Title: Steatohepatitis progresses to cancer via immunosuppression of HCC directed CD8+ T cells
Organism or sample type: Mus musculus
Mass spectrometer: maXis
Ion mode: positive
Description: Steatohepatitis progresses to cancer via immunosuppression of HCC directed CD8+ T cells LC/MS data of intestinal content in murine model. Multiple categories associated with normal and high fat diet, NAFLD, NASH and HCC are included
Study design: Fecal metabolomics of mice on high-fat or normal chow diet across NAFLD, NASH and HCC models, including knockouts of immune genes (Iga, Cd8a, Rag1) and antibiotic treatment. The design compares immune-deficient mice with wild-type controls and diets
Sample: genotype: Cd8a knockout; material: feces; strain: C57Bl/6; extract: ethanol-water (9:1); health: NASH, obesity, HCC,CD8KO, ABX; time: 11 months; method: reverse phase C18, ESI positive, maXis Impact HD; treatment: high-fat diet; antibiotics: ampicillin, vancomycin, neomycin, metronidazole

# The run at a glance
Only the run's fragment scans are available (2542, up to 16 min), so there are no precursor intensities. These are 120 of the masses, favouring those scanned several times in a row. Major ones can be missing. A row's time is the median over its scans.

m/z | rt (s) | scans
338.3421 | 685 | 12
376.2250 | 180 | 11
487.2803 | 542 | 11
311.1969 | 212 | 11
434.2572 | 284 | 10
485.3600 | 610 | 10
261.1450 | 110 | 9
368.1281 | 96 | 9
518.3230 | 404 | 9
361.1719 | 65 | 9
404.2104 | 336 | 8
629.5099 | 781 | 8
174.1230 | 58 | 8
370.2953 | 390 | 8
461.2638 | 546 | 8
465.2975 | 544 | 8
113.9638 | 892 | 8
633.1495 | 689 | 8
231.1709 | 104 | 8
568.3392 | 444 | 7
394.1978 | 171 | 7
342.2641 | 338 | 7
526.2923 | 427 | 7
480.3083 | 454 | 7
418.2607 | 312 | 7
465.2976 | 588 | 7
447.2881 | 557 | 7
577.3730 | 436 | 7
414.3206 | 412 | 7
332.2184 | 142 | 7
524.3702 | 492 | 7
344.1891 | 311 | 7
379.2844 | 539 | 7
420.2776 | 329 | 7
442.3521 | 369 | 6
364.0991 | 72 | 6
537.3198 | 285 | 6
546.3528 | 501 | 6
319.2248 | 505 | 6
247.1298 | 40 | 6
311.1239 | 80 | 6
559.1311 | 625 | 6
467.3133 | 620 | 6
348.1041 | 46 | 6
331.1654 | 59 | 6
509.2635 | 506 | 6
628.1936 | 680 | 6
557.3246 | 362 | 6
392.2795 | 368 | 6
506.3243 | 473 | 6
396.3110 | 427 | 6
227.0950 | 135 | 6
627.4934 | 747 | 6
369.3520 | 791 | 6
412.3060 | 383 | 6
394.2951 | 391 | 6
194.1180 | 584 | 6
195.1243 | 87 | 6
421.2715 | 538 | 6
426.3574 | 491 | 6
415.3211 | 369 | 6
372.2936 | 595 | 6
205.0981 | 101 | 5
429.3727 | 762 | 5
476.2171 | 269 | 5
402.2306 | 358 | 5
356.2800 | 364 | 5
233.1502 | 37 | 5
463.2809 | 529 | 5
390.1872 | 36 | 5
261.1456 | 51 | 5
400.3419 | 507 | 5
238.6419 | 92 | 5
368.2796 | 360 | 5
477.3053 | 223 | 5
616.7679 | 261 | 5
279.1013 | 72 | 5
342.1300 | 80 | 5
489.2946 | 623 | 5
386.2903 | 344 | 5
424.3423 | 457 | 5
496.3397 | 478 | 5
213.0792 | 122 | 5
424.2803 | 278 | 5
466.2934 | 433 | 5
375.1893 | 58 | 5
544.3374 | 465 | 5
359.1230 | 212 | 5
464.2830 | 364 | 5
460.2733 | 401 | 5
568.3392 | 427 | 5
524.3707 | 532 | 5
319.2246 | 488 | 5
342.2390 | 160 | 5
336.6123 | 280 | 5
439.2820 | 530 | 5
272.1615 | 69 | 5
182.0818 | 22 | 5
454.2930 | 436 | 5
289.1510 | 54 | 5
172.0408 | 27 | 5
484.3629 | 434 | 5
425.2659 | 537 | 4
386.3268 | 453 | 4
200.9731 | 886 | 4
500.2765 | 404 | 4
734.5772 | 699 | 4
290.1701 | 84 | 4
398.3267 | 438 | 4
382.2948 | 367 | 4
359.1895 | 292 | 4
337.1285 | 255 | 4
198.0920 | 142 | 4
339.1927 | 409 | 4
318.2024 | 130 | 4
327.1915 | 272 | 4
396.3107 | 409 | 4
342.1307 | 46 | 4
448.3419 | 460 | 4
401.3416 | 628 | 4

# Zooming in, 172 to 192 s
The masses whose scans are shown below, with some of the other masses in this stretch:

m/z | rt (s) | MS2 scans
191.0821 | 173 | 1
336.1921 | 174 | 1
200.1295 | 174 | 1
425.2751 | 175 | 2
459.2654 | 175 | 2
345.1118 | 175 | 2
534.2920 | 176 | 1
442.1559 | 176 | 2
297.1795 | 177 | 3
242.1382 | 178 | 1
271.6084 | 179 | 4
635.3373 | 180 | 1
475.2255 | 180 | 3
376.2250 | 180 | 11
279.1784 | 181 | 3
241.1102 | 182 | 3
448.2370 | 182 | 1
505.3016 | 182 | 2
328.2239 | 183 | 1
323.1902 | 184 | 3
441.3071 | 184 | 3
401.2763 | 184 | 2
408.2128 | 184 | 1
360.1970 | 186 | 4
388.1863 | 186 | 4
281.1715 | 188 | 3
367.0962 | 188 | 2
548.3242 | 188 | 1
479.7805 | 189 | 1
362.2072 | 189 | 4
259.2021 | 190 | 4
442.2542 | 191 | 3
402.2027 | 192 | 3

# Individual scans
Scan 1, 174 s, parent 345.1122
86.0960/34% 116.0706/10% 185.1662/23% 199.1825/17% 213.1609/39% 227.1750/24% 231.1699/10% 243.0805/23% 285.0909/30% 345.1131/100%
Tentative composition C14H21N2O6S+. (p = 0.56).
Fragment ions: m/z 86.0960 C5H12N+; m/z 116.0706 C5H10NO2+; m/z 213.1609 C11H21N2O2+; m/z 243.0805 C10H15N2O3S+; m/z 285.0909 C12H17N2O4S+; m/z 345.1131 precursor

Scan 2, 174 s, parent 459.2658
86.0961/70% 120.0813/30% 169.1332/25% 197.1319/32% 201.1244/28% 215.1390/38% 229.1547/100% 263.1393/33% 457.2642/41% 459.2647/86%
Tentative composition C21H39N4O5S+. This scan alone may not settle the call. (p = 0.60).
Fragment ions: m/z 86.0961 C5H12N+; m/z 120.0813 C8H10N+; m/z 169.1332 C9H17N2O+; m/z 197.1319 C15H17+; m/z 201.1244 C9H17N2O3+; m/z 215.1390 C10H19N2O3+; m/z 229.1547 C11H21N2O3+; m/z 459.2647 precursor

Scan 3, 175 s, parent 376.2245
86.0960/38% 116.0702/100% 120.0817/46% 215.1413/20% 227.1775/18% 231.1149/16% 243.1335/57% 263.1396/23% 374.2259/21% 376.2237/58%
Likely formula C20H29N3O4 ([M+H]+, ion C20H30N3O4+). (p = 0.82).
Possible structures for C20H29N3O4 [M+H]+ (probability): Ile-Phe-Pro, CCC(C)C(N)C(=O)NC(Cc1ccccc1)C(=O)N1CCCC1C(=O)O 0.20; Leu-Phe-Pro, CC(C)CC(N)C(=O)NC(Cc1ccccc1)C(=O)N1CCCC1C(=O)O 0.19; Phe-Ile-Pro, CCC(C)C(NC(=O)C(N)Cc1ccccc1)C(=O)N1CCCC1C(=O)O 0.08; Phe-Leu-Pro, CC(C)CC(NC(=O)C(N)Cc1ccccc1)C(=O)N1CCCC1C(=O)O 0.03; not listed 0.50
Fragment ions: m/z 86.0960 C5H12N+; m/z 116.0702 C5H10NO2+; m/z 120.0817 C8H10N+; m/z 243.1335 C11H19N2O4+; m/z 263.1396 C14H19N2O3+; m/z 376.2237 precursor

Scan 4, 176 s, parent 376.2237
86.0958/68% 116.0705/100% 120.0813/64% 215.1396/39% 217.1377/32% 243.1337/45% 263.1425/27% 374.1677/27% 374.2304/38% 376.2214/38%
Likely formula C20H29N3O4 ([M+H]+, ion C20H30N3O4+). (p = 0.80).
Possible structures for C20H29N3O4 [M+H]+ (probability): Ile-Phe-Pro, CCC(C)C(N)C(=O)NC(Cc1ccccc1)C(=O)N1CCCC1C(=O)O 0.29; Leu-Phe-Pro, CC(C)CC(N)C(=O)NC(Cc1ccccc1)C(=O)N1CCCC1C(=O)O 0.21; Phe-Ile-Pro, CCC(C)C(NC(=O)C(N)Cc1ccccc1)C(=O)N1CCCC1C(=O)O 0.08; Phe-Leu-Pro, CC(C)CC(NC(=O)C(N)Cc1ccccc1)C(=O)N1CCCC1C(=O)O 0.04; not listed 0.38
Fragment ions: m/z 86.0958 C5H12N+; m/z 116.0705 C5H10NO2+; m/z 120.0813 C8H10N+; m/z 215.1396 C10H19N2O3+; m/z 243.1337 C11H19N2O4+; m/z 263.1425 C19H19O+; m/z 376.2214 precursor

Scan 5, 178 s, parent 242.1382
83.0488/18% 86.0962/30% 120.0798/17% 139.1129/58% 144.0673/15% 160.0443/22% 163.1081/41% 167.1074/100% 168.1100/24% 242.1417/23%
Tentative composition C12H20NO4+. (p = 0.69). Likely class: Carboxylic acids and derivatives.
Fragment ions: m/z 83.0488 C5H7O+; m/z 86.0962 C5H12N+; m/z 120.0798 C8H10N+; m/z 139.1129 C9H15O+; m/z 167.1074 C10H15O2+

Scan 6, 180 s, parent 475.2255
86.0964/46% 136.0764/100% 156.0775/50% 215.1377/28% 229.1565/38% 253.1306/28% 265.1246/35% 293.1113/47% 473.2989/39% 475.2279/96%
Fragments with one fitting formula: 86.0964 C5H12N+. Possible markers: 86.0964 (leucine or isoleucine immonium).

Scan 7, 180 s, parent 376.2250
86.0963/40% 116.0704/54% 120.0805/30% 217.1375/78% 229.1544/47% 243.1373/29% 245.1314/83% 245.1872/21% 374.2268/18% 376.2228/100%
Tentative composition C20H30N3O4+. This scan alone may not settle the call. (p = 0.74).
Possible structures for C20H29N3O4 [M+H]+ (probability): Ile-Phe-Pro, CCC(C)C(N)C(=O)NC(Cc1ccccc1)C(=O)N1CCCC1C(=O)O 0.09; Leu-Phe-Pro, CC(C)CC(N)C(=O)NC(Cc1ccccc1)C(=O)N1CCCC1C(=O)O 0.09; Phe-Leu-Pro, CC(C)CC(NC(=O)C(N)Cc1ccccc1)C(=O)N1CCCC1C(=O)O 0.06; Phe-Ile-Pro, CCC(C)C(NC(=O)C(N)Cc1ccccc1)C(=O)N1CCCC1C(=O)O 0.05; Phe-Pro-Ile, CCC(C)C(NC(=O)C1CCCN1C(=O)C(N)Cc1ccccc1)C(=O)O 0.05; not listed 0.66
Fragment ions: m/z 86.0963 C5H12N+; m/z 116.0704 C5H10NO2+; m/z 120.0805 C8H10N+; m/z 229.1544 C11H21N2O3+; m/z 243.1373 C16H19O2+; m/z 245.1314 C19H17+; m/z 376.2228 precursor

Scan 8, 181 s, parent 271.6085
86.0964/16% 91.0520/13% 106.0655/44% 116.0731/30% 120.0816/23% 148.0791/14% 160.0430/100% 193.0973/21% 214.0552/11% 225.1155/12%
Unknown.

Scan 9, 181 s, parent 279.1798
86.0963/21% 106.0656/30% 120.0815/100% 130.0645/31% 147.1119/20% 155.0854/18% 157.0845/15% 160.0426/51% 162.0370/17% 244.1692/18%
Fragments with one fitting formula: 106.0656 C7H8N+, 86.0963 C5H12N+. Possible markers: 86.0963 (leucine or isoleucine immonium).

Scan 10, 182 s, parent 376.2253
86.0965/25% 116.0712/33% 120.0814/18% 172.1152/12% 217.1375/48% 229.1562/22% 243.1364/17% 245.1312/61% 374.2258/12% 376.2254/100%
Tentative composition C20H30N3O4+. This scan alone may not settle the call. (p = 0.76).
Possible structures for C20H29N3O4 [M+H]+ (probability): Ile-Phe-Pro, CCC(C)C(N)C(=O)NC(Cc1ccccc1)C(=O)N1CCCC1C(=O)O 0.10; Leu-Phe-Pro, CC(C)CC(N)C(=O)NC(Cc1ccccc1)C(=O)N1CCCC1C(=O)O 0.10; Phe-Leu-Pro, CC(C)CC(NC(=O)C(N)Cc1ccccc1)C(=O)N1CCCC1C(=O)O 0.07; Phe-Ile-Pro, CCC(C)C(NC(=O)C(N)Cc1ccccc1)C(=O)N1CCCC1C(=O)O 0.06; Phe-Pro-Ile, CCC(C)C(NC(=O)C1CCCN1C(=O)C(N)Cc1ccccc1)C(=O)O 0.05; not listed 0.62
Fragment ions: m/z 86.0965 C5H12N+; m/z 116.0712 C5H10NO2+; m/z 120.0814 C8H10N+; m/z 245.1312 C19H17+; m/z 376.2254 precursor

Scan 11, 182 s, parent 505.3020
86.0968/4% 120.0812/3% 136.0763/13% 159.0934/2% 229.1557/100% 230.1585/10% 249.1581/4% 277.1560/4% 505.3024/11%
Tentatively CCC(C)C(NC(=O)C1CCCN1C(=O)C(NC(=O)C(N)Cc1ccc(O)cc1)C(C)CC)C(=O)O or a related isomer (C26H40N4O6, [M+H]+). (p = 0.53).
Possible structures for C26H40N4O6 [M+H]+ (probability): CCC(C)C(NC(=O)C1CCCN1C(=O)C(NC(=O)C(N)Cc1ccc(O)cc1)C(C)CC)C(=O)O 0.38; CCC(C)C(NC(=O)C1CCCN1C(=O)C(CC(C)C)NC(=O)C(N)Cc1ccc(O)cc1)C(=O)O (in silico) 0.03; CCC(C)C(NC(=O)C(N)Cc1ccc(O)cc1)C(=O)N1CCCC1C(=O)NC(CC(C)C)C(=O)O (in silico) 0.03; not listed 0.56
Fragment ions: m/z 136.0763 C8H10NO+; m/z 229.1557 C11H21N2O3+; m/z 505.3024 precursor

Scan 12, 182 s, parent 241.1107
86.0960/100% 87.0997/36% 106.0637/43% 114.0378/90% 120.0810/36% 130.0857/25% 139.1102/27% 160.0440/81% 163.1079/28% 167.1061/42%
Fragments with one fitting formula: 120.0810 C8H10N+, 86.0960 C5H12N+. Possible markers: 120.0810 (phenylalanine immonium), 86.0960 (leucine or isoleucine immonium).

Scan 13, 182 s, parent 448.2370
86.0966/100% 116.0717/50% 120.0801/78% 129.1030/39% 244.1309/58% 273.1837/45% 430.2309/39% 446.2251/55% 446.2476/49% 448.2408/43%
Fragments with one fitting formula: 116.0717 C5H10NO2+, 86.0966 C5H12N+. Possible markers: 86.0966 (leucine or isoleucine immonium).

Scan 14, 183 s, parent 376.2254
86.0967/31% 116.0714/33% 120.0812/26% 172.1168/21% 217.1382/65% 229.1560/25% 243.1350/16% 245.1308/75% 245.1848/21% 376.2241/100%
Likely formula C20H29N3O4 ([M+H]+, ion C20H30N3O4+). This scan alone may not settle the call. (p = 0.70).
Possible structures for C20H29N3O4 [M+H]+ (probability): Ile-Phe-Pro, CCC(C)C(N)C(=O)NC(Cc1ccccc1)C(=O)N1CCCC1C(=O)O 0.10; Leu-Phe-Pro, CC(C)CC(N)C(=O)NC(Cc1ccccc1)C(=O)N1CCCC1C(=O)O 0.10; Phe-Leu-Pro, CC(C)CC(NC(=O)C(N)Cc1ccccc1)C(=O)N1CCCC1C(=O)O 0.07; Phe-Ile-Pro, CCC(C)C(NC(=O)C(N)Cc1ccccc1)C(=O)N1CCCC1C(=O)O 0.06; Phe-Pro-Ile, CCC(C)C(NC(=O)C1CCCN1C(=O)C(N)Cc1ccccc1)C(=O)O 0.05; not listed 0.62
Fragment ions: m/z 86.0967 C5H12N+; m/z 116.0714 C5H10NO2+; m/z 120.0812 C8H10N+; m/z 229.1560 C11H21N2O3+; m/z 243.1350 C11H19N2O4+; m/z 245.1848 C12H25N2O3+; m/z 376.2241 precursor

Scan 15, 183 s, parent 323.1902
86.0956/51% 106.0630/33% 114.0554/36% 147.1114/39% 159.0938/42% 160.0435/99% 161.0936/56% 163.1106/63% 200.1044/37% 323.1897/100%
Fragments with one fitting formula: 147.1114 C6H15N2O2+, 114.0554 C5H8NO2+, 86.0956 C5H12N+. Possible markers: 86.0956 (leucine or isoleucine immonium).

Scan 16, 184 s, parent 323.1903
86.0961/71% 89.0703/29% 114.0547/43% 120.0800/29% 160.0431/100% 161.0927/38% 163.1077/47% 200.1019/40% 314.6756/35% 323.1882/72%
Fragments with one fitting formula: 89.0703 C3H9N2O+, 86.0961 C5H12N+. Possible markers: 86.0961 (leucine or isoleucine immonium).

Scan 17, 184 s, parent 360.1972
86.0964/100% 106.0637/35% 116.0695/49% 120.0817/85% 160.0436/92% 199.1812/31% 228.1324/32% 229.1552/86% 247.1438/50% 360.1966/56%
Likely formula C16H29N3O4S ([M+H]+, ion C16H30N3O4S+). This scan alone may not settle the call. (p = 0.88).
Fragment ions: m/z 86.0964 C5H12N+; m/z 106.0637 C7H8N+; m/z 116.0695 C5H10NO2+; m/z 120.0817 C8H10N+; m/z 160.0436 C6H10NO2S+; m/z 199.1812 C11H23N2O+; m/z 228.1324 C10H18N3O3+; m/z 229.1552 C11H21N2O3+; m/z 247.1438 C14H19N2O2+; m/z 360.1966 precursor

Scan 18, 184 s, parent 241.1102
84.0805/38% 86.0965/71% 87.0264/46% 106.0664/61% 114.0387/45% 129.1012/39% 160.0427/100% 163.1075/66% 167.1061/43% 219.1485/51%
Fragments with one fitting formula: 86.0965 C5H12N+, 84.0805 C5H10N+. Possible markers: 86.0965 (leucine or isoleucine immonium), 84.0805 (lysine or pipecolate immonium).

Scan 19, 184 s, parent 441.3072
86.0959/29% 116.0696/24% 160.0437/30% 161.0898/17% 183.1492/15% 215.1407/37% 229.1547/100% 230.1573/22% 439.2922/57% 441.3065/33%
Likely formula C22H40N4O5 ([M+H]+, ion C22H41N4O5+). (p = 0.84).
Fragment ions: m/z 86.0959 C5H12N+; m/z 116.0696 C5H10NO2+; m/z 183.1492 C10H19N2O+; m/z 229.1547 C11H21N2O3+; m/z 441.3065 precursor

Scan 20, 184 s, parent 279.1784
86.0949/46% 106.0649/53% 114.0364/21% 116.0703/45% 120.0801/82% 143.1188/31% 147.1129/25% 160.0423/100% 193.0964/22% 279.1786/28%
Fragments with one fitting formula: 116.0703 C5H10NO2+, 86.0949 C5H12N+. Possible markers: 86.0949 (leucine or isoleucine immonium).

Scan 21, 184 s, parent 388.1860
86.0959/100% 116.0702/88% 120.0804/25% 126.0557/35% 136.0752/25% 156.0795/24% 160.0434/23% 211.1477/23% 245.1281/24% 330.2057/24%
Likely formula C20H25N3O5 ([M+H]+, ion C20H26N3O5+). (p = 0.91). Likely class: Carboxylic acids and derivatives. This scan alone may not settle the call.
Possible structures for C20H25N3O5 [M+H]+ (probability): O=CN1CCCC1C(=O)NC(Cc1ccccc1)C(=O)N1CCCC1C(=O)O (in silico) 0.18; not listed 0.82
Fragment ions: m/z 86.0959 C5H12N+; m/z 116.0702 C5H10NO2+; m/z 120.0804 C8H10N+; m/z 126.0557 C6H8NO2+; m/z 136.0752 C8H10NO+; m/z 156.0795 C11H10N+; m/z 211.1477 C16H19+; m/z 245.1281 C14H17N2O2+

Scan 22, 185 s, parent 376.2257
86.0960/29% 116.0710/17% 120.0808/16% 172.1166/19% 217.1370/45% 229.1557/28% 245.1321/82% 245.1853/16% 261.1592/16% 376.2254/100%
Likely formula C20H29N3O4 ([M+H]+, ion C20H30N3O4+). This scan alone may not settle the call. (p = 0.73).
Possible structures for C20H29N3O4 [M+H]+ (probability): Ile-Phe-Pro, CCC(C)C(N)C(=O)NC(Cc1ccccc1)C(=O)N1CCCC1C(=O)O 0.10; Leu-Phe-Pro, CC(C)CC(N)C(=O)NC(Cc1ccccc1)C(=O)N1CCCC1C(=O)O 0.10; Phe-Leu-Pro, CC(C)CC(NC(=O)C(N)Cc1ccccc1)C(=O)N1CCCC1C(=O)O 0.07; Phe-Ile-Pro, CCC(C)C(NC(=O)C(N)Cc1ccccc1)C(=O)N1CCCC1C(=O)O 0.06; Phe-Pro-Ile, CCC(C)C(NC(=O)C1CCCN1C(=O)C(N)Cc1ccccc1)C(=O)O 0.05; not listed 0.62
Fragment ions: m/z 86.0960 C5H12N+; m/z 116.0710 C5H10NO2+; m/z 120.0808 C8H10N+; m/z 229.1557 C11H21N2O3+; m/z 245.1321 C19H17+; m/z 245.1853 C12H25N2O3+; m/z 261.1592 C15H21N2O2+; m/z 376.2254 precursor

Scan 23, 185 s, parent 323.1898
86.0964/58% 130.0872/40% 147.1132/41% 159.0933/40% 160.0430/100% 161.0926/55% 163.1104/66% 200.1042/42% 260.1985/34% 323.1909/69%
Fragments with one fitting formula: 86.0964 C5H12N+. Possible markers: 86.0964 (leucine or isoleucine immonium).

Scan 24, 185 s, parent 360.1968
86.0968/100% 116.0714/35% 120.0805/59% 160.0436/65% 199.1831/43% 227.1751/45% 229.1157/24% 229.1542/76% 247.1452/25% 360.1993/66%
Fragments with one fitting formula: 116.0714 C5H10NO2+, 86.0968 C5H12N+. Possible markers: 86.0968 (leucine or isoleucine immonium). Candidate ion formulas, none certain: C16H30N3O4S+, score 0.21.

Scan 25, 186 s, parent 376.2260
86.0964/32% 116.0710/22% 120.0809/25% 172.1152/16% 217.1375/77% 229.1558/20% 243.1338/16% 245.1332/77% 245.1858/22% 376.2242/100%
Likely formula C20H29N3O4 ([M+H]+, ion C20H30N3O4+). This scan alone may not settle the call. (p = 0.74).
Possible structures for C20H29N3O4 [M+H]+ (probability): Ile-Phe-Pro, CCC(C)C(N)C(=O)NC(Cc1ccccc1)C(=O)N1CCCC1C(=O)O 0.10; Leu-Phe-Pro, CC(C)CC(N)C(=O)NC(Cc1ccccc1)C(=O)N1CCCC1C(=O)O 0.10; Phe-Leu-Pro, CC(C)CC(NC(=O)C(N)Cc1ccccc1)C(=O)N1CCCC1C(=O)O 0.07; Phe-Ile-Pro, CCC(C)C(NC(=O)C(N)Cc1ccccc1)C(=O)N1CCCC1C(=O)O 0.06; Phe-Pro-Ile, CCC(C)C(NC(=O)C1CCCN1C(=O)C(N)Cc1ccccc1)C(=O)O 0.05; not listed 0.62
Fragment ions: m/z 86.0964 C5H12N+; m/z 116.0710 C5H10NO2+; m/z 120.0809 C8H10N+; m/z 229.1558 C11H21N2O3+; m/z 243.1338 C11H19N2O4+; m/z 245.1332 C19H17+; m/z 245.1858 C12H25N2O3+

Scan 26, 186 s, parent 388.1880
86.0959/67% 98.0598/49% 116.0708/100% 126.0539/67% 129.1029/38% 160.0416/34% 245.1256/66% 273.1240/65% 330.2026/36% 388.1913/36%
Likely formula C20H25N3O5 ([M+H]+, ion C20H26N3O5+). (p = 0.90). Likely class: Carboxylic acids and derivatives. This scan alone may not settle the call.
Possible structures for C20H25N3O5 [M+H]+ (probability): O=CN1CCCC1C(=O)NC(Cc1ccccc1)C(=O)N1CCCC1C(=O)O (in silico) 0.18; not listed 0.82
Fragment ions: m/z 86.0959 C5H12N+; m/z 98.0598 C5H8NO+; m/z 116.0708 C5H10NO2+; m/z 126.0539 C6H8NO2+; m/z 129.1029 C6H13N2O+; m/z 273.1240 C15H17N2O3+

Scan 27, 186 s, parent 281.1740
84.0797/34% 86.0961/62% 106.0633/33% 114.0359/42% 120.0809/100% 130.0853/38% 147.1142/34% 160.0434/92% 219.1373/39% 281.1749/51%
Fragments with one fitting formula: 86.0961 C5H12N+, 84.0797 C5H10N+. Possible markers: 86.0961 (leucine or isoleucine immonium), 84.0797 (lysine or pipecolate immonium).

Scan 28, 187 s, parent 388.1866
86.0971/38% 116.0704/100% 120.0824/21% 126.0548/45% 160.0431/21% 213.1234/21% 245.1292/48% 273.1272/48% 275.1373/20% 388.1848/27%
Likely formula C20H25N3O5 ([M+H]+, ion C20H26N3O5+). (p = 0.92). Likely class: Carboxylic acids and derivatives. This scan alone may not settle the call.
Possible structures for C20H25N3O5 [M+H]+ (probability): O=CN1CCCC1C(=O)NC(Cc1ccccc1)C(=O)N1CCCC1C(=O)O (in silico) 0.18; not listed 0.82
Fragment ions: m/z 86.0971 C5H12N+; m/z 116.0704 C5H10NO2+; m/z 120.0824 C8H10N+; m/z 126.0548 C6H8NO2+; m/z 213.1234 C10H17N2O3+; m/z 245.1292 C14H17N2O2+; m/z 275.1373 C15H19N2O3+; m/z 388.1848 precursor

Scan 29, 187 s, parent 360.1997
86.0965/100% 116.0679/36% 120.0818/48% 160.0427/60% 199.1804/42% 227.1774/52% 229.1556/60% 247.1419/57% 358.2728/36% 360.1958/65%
Fragments with one fitting formula: 86.0965 C5H12N+. Possible markers: 86.0965 (leucine or isoleucine immonium).

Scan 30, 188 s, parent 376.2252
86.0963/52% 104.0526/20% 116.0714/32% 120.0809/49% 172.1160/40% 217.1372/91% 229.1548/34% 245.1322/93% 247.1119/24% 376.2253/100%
Likely formula C20H29N3O4 ([M+H]+, ion C20H30N3O4+). This scan alone may not settle the call. (p = 0.74).
Possible structures for C20H29N3O4 [M+H]+ (probability): Ile-Phe-Pro, CCC(C)C(N)C(=O)NC(Cc1ccccc1)C(=O)N1CCCC1C(=O)O 0.10; Leu-Phe-Pro, CC(C)CC(N)C(=O)NC(Cc1ccccc1)C(=O)N1CCCC1C(=O)O 0.10; Phe-Leu-Pro, CC(C)CC(NC(=O)C(N)Cc1ccccc1)C(=O)N1CCCC1C(=O)O 0.07; Phe-Ile-Pro, CCC(C)C(NC(=O)C(N)Cc1ccccc1)C(=O)N1CCCC1C(=O)O 0.06; Phe-Pro-Ile, CCC(C)C(NC(=O)C1CCCN1C(=O)C(N)Cc1ccccc1)C(=O)O 0.05; not listed 0.62
Fragment ions: m/z 86.0963 C5H12N+; m/z 116.0714 C5H10NO2+; m/z 120.0809 C8H10N+; m/z 229.1548 C11H21N2O3+; m/z 245.1322 C19H17+; m/z 247.1119 C18H15O+; m/z 376.2253 precursor

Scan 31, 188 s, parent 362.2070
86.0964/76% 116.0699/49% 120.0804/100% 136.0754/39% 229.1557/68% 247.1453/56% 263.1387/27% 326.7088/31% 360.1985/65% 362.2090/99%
Likely formula C19H27N3O4 ([M+H]+, ion C19H28N3O4+). This scan alone may not settle the call. (p = 0.91).
Fragment ions: m/z 86.0964 C5H12N+; m/z 116.0699 C5H10NO2+; m/z 120.0804 C8H10N+; m/z 136.0754 C8H10NO+; m/z 229.1557 C11H21N2O3+; m/z 247.1453 C14H19N2O2+; m/z 263.1387 C14H19N2O3+; m/z 362.2090 precursor

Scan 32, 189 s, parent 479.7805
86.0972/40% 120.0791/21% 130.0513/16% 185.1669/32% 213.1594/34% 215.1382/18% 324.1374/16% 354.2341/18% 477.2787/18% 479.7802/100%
Fragments with one fitting formula: 86.0972 C5H12N+. Possible markers: 86.0972 (leucine or isoleucine immonium).

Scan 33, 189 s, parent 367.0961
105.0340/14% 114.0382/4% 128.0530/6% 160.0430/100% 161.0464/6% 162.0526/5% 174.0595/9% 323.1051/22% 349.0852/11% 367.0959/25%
Likely formula C16H18N2O6S ([M+H]+, ion C16H19N2O6S+). (p = 0.97).
Possible structures for C16H18N2O6S [M+H]+ (probability): CC1(C)SC(C(NC(=O)C(=O)c2ccccc2)C(=O)O)NC1C(=O)O (in silico) 0.15; CC1(C)SC(C(=O)C(NC(=O)c2ccccc2)C(=O)O)NC1C(=O)O (in silico) 0.06; not listed 0.79
Fragment ions: m/z 105.0340 C7H5O+; m/z 114.0382 C5H8NS+; m/z 128.0530 C6H10NS+; m/z 160.0430 C6H10NO2S+; m/z 174.0595 C7H12NO2S+; m/z 323.1051 C15H19N2O4S+; m/z 349.0852 C16H17N2O5S+; m/z 367.0959 precursor

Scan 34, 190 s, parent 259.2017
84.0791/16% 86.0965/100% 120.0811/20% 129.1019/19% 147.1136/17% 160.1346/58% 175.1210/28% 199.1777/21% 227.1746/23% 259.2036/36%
Likely formula C13H26N2O3 ([M+H]+, ion C13H27N2O3+). This scan alone may not settle the call. (p = 0.86).
Fragment ions: m/z 84.0791 C5H10N+; m/z 86.0965 C5H12N+; m/z 120.0811 C8H10N+; m/z 129.1019 C6H13N2O+; m/z 147.1136 C6H15N2O2+; m/z 160.1346 C8H18NO2+; m/z 227.1746 C12H23N2O2+; m/z 259.2036 precursor

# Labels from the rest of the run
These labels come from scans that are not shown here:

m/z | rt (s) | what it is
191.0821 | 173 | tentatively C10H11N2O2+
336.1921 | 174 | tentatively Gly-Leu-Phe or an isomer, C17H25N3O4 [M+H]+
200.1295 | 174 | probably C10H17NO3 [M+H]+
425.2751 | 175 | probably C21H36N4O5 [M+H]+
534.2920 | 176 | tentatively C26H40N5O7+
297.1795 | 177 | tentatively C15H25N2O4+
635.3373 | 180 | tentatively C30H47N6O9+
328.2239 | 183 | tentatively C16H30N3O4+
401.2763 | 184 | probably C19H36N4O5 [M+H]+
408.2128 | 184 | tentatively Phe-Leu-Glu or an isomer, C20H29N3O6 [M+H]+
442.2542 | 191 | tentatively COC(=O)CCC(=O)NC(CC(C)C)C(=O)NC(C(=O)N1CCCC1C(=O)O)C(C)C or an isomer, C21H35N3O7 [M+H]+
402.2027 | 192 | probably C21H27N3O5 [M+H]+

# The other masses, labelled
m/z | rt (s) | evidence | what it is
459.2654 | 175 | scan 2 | tentatively C21H39N4O5S+
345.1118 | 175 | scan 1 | tentatively C14H21N2O6S+
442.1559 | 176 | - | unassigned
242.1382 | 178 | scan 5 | tentatively C12H20NO4+
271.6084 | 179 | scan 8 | unassigned
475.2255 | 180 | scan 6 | unassigned
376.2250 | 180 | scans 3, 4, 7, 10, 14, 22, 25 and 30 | probably C20H29N3O4 [M+H]+
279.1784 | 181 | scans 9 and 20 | unassigned
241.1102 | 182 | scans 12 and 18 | unassigned
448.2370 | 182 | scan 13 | unassigned
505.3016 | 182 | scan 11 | tentatively CCC(C)C(NC(=O)C1CCCN1C(=O)C(NC(=O)C(N)Cc1ccc(O)cc1)C(C)CC)C(=O)O or an isomer, C26H40N4O6 [M+H]+
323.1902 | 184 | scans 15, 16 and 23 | unassigned
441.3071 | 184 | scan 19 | probably C22H40N4O5 [M+H]+
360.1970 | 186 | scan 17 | probably C16H29N3O4S [M+H]+
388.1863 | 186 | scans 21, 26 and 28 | probably C20H25N3O5 [M+H]+
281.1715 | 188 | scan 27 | unassigned
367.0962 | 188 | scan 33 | probably C16H18N2O6S [M+H]+
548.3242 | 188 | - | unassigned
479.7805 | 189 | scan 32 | unassigned
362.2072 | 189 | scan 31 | probably C19H27N3O4 [M+H]+
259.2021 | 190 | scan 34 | probably C13H26N2O3 [M+H]+